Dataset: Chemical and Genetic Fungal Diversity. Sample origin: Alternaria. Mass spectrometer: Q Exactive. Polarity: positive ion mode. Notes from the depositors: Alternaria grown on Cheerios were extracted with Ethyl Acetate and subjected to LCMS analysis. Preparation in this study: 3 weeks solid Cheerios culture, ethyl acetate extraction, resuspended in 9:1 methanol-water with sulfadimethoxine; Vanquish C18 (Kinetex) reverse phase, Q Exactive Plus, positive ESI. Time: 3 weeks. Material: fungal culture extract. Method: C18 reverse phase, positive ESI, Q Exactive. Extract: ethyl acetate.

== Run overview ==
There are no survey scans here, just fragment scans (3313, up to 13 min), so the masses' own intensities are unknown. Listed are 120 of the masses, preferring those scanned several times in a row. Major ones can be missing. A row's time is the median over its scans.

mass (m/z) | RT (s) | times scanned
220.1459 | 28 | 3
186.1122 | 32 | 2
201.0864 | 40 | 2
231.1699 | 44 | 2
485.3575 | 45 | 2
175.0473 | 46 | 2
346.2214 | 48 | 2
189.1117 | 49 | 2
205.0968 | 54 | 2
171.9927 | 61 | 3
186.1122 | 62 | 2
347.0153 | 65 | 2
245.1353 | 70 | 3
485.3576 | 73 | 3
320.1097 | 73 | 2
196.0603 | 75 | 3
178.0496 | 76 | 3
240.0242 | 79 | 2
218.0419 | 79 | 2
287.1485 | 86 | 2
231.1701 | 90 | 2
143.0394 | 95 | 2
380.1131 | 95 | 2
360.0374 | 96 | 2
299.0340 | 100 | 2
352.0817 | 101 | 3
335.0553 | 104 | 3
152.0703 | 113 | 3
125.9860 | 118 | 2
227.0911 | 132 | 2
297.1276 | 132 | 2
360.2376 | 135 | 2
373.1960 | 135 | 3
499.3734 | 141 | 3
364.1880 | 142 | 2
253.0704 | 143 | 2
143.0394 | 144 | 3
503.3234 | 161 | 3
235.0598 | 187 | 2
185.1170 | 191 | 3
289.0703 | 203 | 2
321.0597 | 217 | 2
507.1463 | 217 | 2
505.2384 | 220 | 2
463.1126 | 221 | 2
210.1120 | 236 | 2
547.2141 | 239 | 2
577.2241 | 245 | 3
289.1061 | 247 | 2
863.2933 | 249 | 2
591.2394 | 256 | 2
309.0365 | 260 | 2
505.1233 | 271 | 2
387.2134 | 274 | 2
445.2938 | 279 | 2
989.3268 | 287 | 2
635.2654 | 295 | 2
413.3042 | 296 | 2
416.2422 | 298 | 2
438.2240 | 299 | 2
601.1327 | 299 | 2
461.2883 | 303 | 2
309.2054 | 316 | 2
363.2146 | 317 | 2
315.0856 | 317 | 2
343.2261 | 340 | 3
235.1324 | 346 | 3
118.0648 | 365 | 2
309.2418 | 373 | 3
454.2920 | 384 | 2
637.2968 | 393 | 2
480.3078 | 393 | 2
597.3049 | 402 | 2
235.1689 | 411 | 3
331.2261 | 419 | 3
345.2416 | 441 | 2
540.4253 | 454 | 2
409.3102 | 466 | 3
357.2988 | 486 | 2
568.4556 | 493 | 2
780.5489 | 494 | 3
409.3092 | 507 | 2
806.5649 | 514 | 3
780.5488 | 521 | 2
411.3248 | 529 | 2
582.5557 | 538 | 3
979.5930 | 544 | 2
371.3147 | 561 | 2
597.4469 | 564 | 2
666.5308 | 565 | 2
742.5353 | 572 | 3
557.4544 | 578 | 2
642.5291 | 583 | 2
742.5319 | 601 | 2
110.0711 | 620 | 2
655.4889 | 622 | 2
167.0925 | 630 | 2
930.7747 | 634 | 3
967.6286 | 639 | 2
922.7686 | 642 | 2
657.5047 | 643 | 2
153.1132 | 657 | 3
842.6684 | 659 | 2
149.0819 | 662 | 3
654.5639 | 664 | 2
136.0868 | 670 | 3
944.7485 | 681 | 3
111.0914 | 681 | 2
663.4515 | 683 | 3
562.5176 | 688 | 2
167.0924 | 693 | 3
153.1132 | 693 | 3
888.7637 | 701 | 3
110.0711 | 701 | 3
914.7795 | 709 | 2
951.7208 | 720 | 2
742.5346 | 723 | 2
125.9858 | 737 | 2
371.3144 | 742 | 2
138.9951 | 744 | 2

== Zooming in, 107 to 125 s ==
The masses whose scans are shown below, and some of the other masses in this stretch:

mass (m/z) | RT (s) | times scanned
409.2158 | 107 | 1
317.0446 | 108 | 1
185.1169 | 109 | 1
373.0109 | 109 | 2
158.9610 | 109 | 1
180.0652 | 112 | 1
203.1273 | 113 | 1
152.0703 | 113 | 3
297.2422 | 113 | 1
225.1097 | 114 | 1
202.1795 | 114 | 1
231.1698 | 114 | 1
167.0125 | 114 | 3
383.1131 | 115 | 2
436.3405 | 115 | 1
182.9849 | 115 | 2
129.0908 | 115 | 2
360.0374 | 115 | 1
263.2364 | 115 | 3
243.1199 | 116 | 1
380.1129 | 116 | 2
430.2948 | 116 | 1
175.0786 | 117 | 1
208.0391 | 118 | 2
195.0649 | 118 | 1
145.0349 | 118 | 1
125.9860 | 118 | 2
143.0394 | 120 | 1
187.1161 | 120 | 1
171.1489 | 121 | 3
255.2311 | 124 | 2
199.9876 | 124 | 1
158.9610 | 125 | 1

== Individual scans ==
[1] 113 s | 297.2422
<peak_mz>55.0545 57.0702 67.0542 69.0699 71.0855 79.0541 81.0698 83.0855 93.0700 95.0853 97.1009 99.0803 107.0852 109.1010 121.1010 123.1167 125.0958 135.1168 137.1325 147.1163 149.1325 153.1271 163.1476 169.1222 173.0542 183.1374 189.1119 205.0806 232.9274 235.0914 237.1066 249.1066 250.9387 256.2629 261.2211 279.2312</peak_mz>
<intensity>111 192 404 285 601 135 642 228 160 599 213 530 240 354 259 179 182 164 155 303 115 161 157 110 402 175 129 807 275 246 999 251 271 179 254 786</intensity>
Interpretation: Ion formula C18H33O3+; adduct and structure open.
Fragment ions:
- 279.2312 C18H31O2+
- 261.2211 C18H29O+
- 183.1374 C11H19O2+
- 169.1222 C10H17O2+
- 163.1476 C12H19+
- 153.1271 C10H17O+
- 149.1325 C11H17+
- 147.1163 C11H15+
- 137.1325 C10H17+
- 135.1168 C10H15+
- 125.0958 C8H13O+
- 123.1167 C9H15+
- 109.1010 C8H13+
- 107.0852 C8H11+
- 99.0803 C6H11O+
- 97.1009 C7H13+
- 95.0853 C7H11+
- 93.0700 C7H9+
- 83.0855 C6H11+
- 81.0698 C6H9+
- 79.0541 C6H7+
- 71.0855 C5H11+
- 69.0699 C5H9+
- 67.0542 C5H7+
- 57.0702 C4H9+
- 55.0545 C4H7+

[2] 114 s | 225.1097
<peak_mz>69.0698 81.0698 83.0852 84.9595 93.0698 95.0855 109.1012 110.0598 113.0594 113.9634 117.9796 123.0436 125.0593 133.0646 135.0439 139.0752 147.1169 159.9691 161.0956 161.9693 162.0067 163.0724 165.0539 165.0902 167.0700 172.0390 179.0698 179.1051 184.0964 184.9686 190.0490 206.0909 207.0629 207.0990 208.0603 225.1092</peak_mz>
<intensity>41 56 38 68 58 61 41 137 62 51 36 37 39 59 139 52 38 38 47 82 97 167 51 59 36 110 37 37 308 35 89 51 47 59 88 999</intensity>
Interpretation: Tentative composition C10H18NaO4+. This scan alone may not settle the call.

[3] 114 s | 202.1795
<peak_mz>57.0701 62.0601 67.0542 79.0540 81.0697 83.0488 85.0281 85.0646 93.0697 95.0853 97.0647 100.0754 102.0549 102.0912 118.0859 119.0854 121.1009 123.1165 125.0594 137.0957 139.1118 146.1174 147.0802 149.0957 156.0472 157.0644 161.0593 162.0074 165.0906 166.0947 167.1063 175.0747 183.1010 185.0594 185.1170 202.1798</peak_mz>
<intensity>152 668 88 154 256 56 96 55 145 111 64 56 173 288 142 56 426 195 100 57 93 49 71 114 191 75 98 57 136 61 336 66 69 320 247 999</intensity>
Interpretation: Tentative composition C11H24NO2+.
Fragment ions:
- 202.1798 precursor
- 146.1174 C7H16NO2+
- 139.1118 C9H15O+
- 123.1165 C9H15+
- 118.0859 C5H12NO2+
- 102.0912 C5H12NO+
- 102.0549 C4H8NO2+
- 100.0754 C5H10NO+
- 97.0647 C6H9O+
- 95.0853 C7H11+
- 93.0697 C7H9+
- 85.0646 C5H9O+
- 85.0281 C4H5O2+
- 83.0488 C5H7O+
- 81.0697 C6H9+
- 79.0540 C6H7+
- 67.0542 C5H7+
- 62.0601 C2H8NO+
- 57.0701 C4H9+

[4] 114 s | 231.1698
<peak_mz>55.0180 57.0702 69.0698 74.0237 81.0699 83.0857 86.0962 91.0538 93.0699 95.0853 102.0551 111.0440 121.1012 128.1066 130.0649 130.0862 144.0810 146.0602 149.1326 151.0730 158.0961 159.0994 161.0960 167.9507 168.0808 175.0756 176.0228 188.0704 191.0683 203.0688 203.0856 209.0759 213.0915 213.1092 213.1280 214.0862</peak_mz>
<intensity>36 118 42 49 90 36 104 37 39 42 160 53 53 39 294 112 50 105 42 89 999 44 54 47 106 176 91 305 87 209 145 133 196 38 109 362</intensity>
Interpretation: Tentative composition C11H23N2O3+. This scan alone may not settle the call. Some main peaks are unassigned, so the spectrum may be mixed.

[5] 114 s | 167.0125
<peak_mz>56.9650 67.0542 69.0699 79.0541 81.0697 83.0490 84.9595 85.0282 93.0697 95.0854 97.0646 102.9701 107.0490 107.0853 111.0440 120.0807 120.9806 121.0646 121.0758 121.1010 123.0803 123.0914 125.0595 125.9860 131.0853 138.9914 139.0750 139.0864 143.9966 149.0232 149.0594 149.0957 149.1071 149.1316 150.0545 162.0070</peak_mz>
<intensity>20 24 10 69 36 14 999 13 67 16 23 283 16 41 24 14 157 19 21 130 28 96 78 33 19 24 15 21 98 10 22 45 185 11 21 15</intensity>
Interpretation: Likely calcium adduct ion: CaC5H7N2O2+. This scan alone may not settle the call.

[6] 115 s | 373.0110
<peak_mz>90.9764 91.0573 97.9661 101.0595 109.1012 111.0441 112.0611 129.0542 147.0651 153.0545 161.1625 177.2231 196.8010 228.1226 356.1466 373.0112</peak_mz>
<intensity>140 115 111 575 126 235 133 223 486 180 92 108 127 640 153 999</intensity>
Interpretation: C13H16Cl2KN2O4+; most likely C13H16Cl2N2O4 as [M+K]+. No structure assigned. This ion alone may not settle the call.
Fragment ions:
- 373.0112 precursor
- 153.0545 C8H9O3+
- 147.0651 C6H11O4+
- 129.0542 C6H9O3+
- 111.0441 C6H7O2+
- 109.1012 C8H13+
- 101.0595 C5H9O2+

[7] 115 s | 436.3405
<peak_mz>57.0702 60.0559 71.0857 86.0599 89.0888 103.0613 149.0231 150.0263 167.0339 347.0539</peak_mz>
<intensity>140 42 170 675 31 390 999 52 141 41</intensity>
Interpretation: Tentative composition C26H46NO4+. Likely class: Benzene and substituted derivatives.
Fragment ions:
- 167.0339 C8H7O4+
- 149.0231 C8H5O3+
- 71.0857 C5H11+
- 57.0702 C4H9+

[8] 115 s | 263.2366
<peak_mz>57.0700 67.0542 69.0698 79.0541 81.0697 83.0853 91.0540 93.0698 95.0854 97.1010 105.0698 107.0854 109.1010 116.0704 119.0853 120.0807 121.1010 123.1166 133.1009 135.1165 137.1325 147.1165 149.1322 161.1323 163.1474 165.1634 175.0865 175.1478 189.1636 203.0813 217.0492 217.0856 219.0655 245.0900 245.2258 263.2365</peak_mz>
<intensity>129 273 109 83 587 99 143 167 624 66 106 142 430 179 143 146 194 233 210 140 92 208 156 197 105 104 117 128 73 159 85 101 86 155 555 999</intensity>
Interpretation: Losses from the precursor: H2O to 245.2258. Low-mass fragments fit 165.1634 C12H21+, 163.1474 C12H19+, 161.1323 C12H17+, 149.1322 C11H17+, 147.1165 C11H15+, 137.1325 C10H17+, 135.1165 C10H15+, 133.1009 C10H13+, 123.1166 C9H15+, 119.0853 C9H11+, 109.1010 C8H13+, 107.0854 C8H11+, 105.0698 C8H9+, 97.1010 C7H13+, 95.0854 C7H11+, 93.0698 C7H9+, 91.0540 C7H7+, 83.0853 C6H11+, 81.0697 C6H9+, 79.0541 C6H7+, 69.0698 C5H9+, 67.0542 C5H7+, 57.0700 C4H9+. No confident formula. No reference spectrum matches.

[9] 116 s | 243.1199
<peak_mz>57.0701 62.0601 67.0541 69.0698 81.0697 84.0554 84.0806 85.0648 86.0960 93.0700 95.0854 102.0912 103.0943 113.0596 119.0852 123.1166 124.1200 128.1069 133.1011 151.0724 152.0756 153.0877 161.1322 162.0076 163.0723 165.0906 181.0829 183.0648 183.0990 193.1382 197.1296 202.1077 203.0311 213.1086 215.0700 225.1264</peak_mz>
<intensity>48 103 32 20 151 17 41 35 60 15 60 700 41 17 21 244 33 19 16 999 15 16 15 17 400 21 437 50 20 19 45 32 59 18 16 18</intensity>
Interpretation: Tentative composition C10H20NaO5+. This ion alone may not settle the call.
Fragment ions:
- 181.0829 C8H14NaO3+
- 151.0724 C7H12NaO2+
- 123.1166 C9H15+
- 95.0854 C7H11+
- 81.0697 C6H9+
- 57.0701 C4H9+

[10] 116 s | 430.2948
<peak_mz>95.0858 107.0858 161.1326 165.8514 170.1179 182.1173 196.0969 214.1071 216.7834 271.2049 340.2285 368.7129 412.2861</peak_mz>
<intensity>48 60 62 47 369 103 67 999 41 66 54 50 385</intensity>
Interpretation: [M+H]+ of C26H39NO4; best candidate, uncertain: CCC(C)c1c(O)c(C(=O)C2C3C(C)CC(C)CC3C=CC2C2(C)OC2C)c(O)n1C.
Chance of each structure for C26H39NO4 [M+H]+:
- CCC(C)c1c(O)c(C(=O)C2C3C(C)CC(C)CC3C=CC2C2(C)OC2C)c(O)n1C: 56%
- CC(C)CC1C(=O)C(=C(O)C2C3C(C)CC(C)CC3C=CC2C2(C)OC2C)C(=O)N1C: 9%
- CC1=CC2CC(C)CC(C)C2C(C(=O)C2=C(O)C(C(C)C)N(C)C2=O)C1C1(C)OC1C: 5%
- Trichobotrysin A, CCC(C)C1C(=O)C(=C(O)C2C3C(C)CCCC3C=C(C)C2C2(C)OC2C)C(=O)N1C: 4%
- something else: 26%
Fragment ions:
- 271.2049 C19H27O+
- 214.1071 C10H16NO4+
- 196.0969 C10H14NO3+
- 182.1173 C10H16NO2+
- 170.1179 C9H16NO2+
- 161.1326 C12H17+
- 107.0858 C8H11+
- 95.0858 C7H11+

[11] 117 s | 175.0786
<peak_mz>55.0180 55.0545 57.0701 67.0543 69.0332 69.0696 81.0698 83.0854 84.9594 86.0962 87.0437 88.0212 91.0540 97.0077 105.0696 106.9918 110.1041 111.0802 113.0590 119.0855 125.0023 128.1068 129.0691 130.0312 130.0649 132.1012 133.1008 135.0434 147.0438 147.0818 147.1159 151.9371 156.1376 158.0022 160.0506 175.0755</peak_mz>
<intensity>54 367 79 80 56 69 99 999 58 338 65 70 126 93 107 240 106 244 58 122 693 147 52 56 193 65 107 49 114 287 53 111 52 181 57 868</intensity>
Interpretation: Low-mass fragments fit 111.0802 C7H11O+, 87.0437 C4H7O2+, 83.0854 C6H11+, 81.0698 C6H9+, 69.0696 C5H9+, 69.0332 C4H5O+, 67.0543 C5H7+, 57.0701 C4H9+, 55.0545 C4H7+, 55.0180 C3H3O+. No confident formula. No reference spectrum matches.

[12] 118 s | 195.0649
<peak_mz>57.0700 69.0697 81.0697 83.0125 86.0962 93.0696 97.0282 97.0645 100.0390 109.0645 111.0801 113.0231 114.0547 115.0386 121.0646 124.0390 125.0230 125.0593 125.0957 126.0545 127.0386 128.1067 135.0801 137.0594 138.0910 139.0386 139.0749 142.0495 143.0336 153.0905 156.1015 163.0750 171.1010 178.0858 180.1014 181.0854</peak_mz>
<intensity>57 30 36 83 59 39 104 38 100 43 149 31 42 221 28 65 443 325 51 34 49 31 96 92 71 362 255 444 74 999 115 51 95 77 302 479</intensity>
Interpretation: C10H11O4+; most likely C10H10O4 as [M+H]+. No structure assigned. Some main peaks are unassigned, so the spectrum may be mixed.

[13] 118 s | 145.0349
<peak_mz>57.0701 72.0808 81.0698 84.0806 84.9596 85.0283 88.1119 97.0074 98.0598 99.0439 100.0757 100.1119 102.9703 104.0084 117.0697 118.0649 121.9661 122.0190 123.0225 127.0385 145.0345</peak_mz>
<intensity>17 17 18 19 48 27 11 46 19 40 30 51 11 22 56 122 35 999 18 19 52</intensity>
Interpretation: No confident formula. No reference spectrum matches.

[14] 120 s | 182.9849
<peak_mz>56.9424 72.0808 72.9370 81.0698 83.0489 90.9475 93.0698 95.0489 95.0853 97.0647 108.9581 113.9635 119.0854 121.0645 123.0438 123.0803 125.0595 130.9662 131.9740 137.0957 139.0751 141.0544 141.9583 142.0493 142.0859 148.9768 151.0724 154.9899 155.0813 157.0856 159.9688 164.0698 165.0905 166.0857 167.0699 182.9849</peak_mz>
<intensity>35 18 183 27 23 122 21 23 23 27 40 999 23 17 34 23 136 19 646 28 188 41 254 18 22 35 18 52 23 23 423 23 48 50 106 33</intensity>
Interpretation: Likely inorganic or metal-containing ion.

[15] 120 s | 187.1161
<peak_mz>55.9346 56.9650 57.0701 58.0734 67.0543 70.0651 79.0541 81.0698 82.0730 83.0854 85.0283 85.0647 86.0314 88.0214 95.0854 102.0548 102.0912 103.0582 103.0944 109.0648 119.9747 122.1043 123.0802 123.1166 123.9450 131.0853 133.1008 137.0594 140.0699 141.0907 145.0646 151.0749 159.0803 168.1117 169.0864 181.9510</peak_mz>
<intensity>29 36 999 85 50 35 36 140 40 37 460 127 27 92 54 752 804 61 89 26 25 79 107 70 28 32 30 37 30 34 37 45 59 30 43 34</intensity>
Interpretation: Tentative composition C9H16NO3+. The selected precursor is its M+1 isotope peak.

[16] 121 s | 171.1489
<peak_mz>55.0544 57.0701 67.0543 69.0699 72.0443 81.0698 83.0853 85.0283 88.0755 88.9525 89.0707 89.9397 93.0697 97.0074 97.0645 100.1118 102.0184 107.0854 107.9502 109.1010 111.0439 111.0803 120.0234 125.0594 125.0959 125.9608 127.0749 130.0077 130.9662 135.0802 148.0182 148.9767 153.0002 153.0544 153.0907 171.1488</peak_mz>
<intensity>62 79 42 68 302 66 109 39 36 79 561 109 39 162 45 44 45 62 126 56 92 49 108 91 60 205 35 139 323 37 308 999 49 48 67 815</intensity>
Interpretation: Ion formula C9H19N2O+; adduct and structure open. This scan alone may not settle the call. Some main peaks are unassigned, so the spectrum may be mixed.

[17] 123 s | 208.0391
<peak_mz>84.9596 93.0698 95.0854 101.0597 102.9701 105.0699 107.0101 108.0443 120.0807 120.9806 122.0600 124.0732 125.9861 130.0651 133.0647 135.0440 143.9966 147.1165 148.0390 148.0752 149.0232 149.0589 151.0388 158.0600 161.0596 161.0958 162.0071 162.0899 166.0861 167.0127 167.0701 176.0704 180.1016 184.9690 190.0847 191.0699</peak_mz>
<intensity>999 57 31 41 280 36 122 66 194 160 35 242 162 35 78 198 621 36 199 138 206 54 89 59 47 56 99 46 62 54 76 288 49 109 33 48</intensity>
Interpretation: No confident formula. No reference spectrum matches.

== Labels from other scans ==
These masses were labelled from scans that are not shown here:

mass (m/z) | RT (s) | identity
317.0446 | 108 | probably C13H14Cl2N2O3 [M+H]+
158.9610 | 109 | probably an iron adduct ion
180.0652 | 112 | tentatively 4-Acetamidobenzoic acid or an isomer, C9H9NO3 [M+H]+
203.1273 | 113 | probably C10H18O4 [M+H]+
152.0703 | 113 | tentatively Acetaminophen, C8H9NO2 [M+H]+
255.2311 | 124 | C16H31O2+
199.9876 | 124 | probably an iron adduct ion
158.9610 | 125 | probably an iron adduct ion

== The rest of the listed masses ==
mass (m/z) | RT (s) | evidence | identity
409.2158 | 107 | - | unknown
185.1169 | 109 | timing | probably [M+H-H2O]+ of the molecule that gives 203.1273 (C10H18O4)
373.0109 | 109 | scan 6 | probably C13H16Cl2N2O4 [M+K]+
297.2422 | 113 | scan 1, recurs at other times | C18H33O3+ (perhaps background, or a peak's tail)
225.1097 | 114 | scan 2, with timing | probably [M+Na]+ of the molecule that gives 203.1273 (C10H18O4)
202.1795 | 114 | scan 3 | tentatively C11H24NO2+
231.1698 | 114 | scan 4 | tentatively C11H23N2O3+ (the spectrum may be mixed)
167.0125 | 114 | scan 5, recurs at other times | probably a calcium adduct ion (perhaps background, or a peak's tail)
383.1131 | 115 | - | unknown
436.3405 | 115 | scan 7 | tentatively C26H46NO4+
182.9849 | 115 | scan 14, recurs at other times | probably an inorganic or metal-containing ion (perhaps background, or a peak's tail)
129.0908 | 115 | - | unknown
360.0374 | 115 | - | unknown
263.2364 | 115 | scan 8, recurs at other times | unknown (perhaps background, or a peak's tail)
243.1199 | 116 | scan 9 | tentatively C10H20NaO5+
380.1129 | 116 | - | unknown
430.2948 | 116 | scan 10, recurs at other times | tentatively CCC(C)c1c(O)c(C(=O)C2C3C(C)CC(C)CC3C=CC2C2(C)OC2C)c(O)n1C, C26H39NO4 [M+H]+ (perhaps background, or a peak's tail)
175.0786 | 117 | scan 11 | unknown
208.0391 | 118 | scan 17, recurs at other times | unknown (perhaps background, or a peak's tail)
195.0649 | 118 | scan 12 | probably C10H10O4 [M+H]+ (the spectrum may be mixed)
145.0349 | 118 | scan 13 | unknown
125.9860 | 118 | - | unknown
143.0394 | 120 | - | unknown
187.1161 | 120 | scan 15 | perhaps an isotope peak of C9H16NO3+
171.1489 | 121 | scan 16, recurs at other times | probably C9H19N2O+ (the spectrum may be mixed) (perhaps background, or a peak's tail)

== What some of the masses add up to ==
- At 113 s, 3 masses probably come from one molecule, C10H18O4: 203.1273 [M+H]+, 225.1097 [M+Na]+ and 185.1169 [M+H-H2O]+.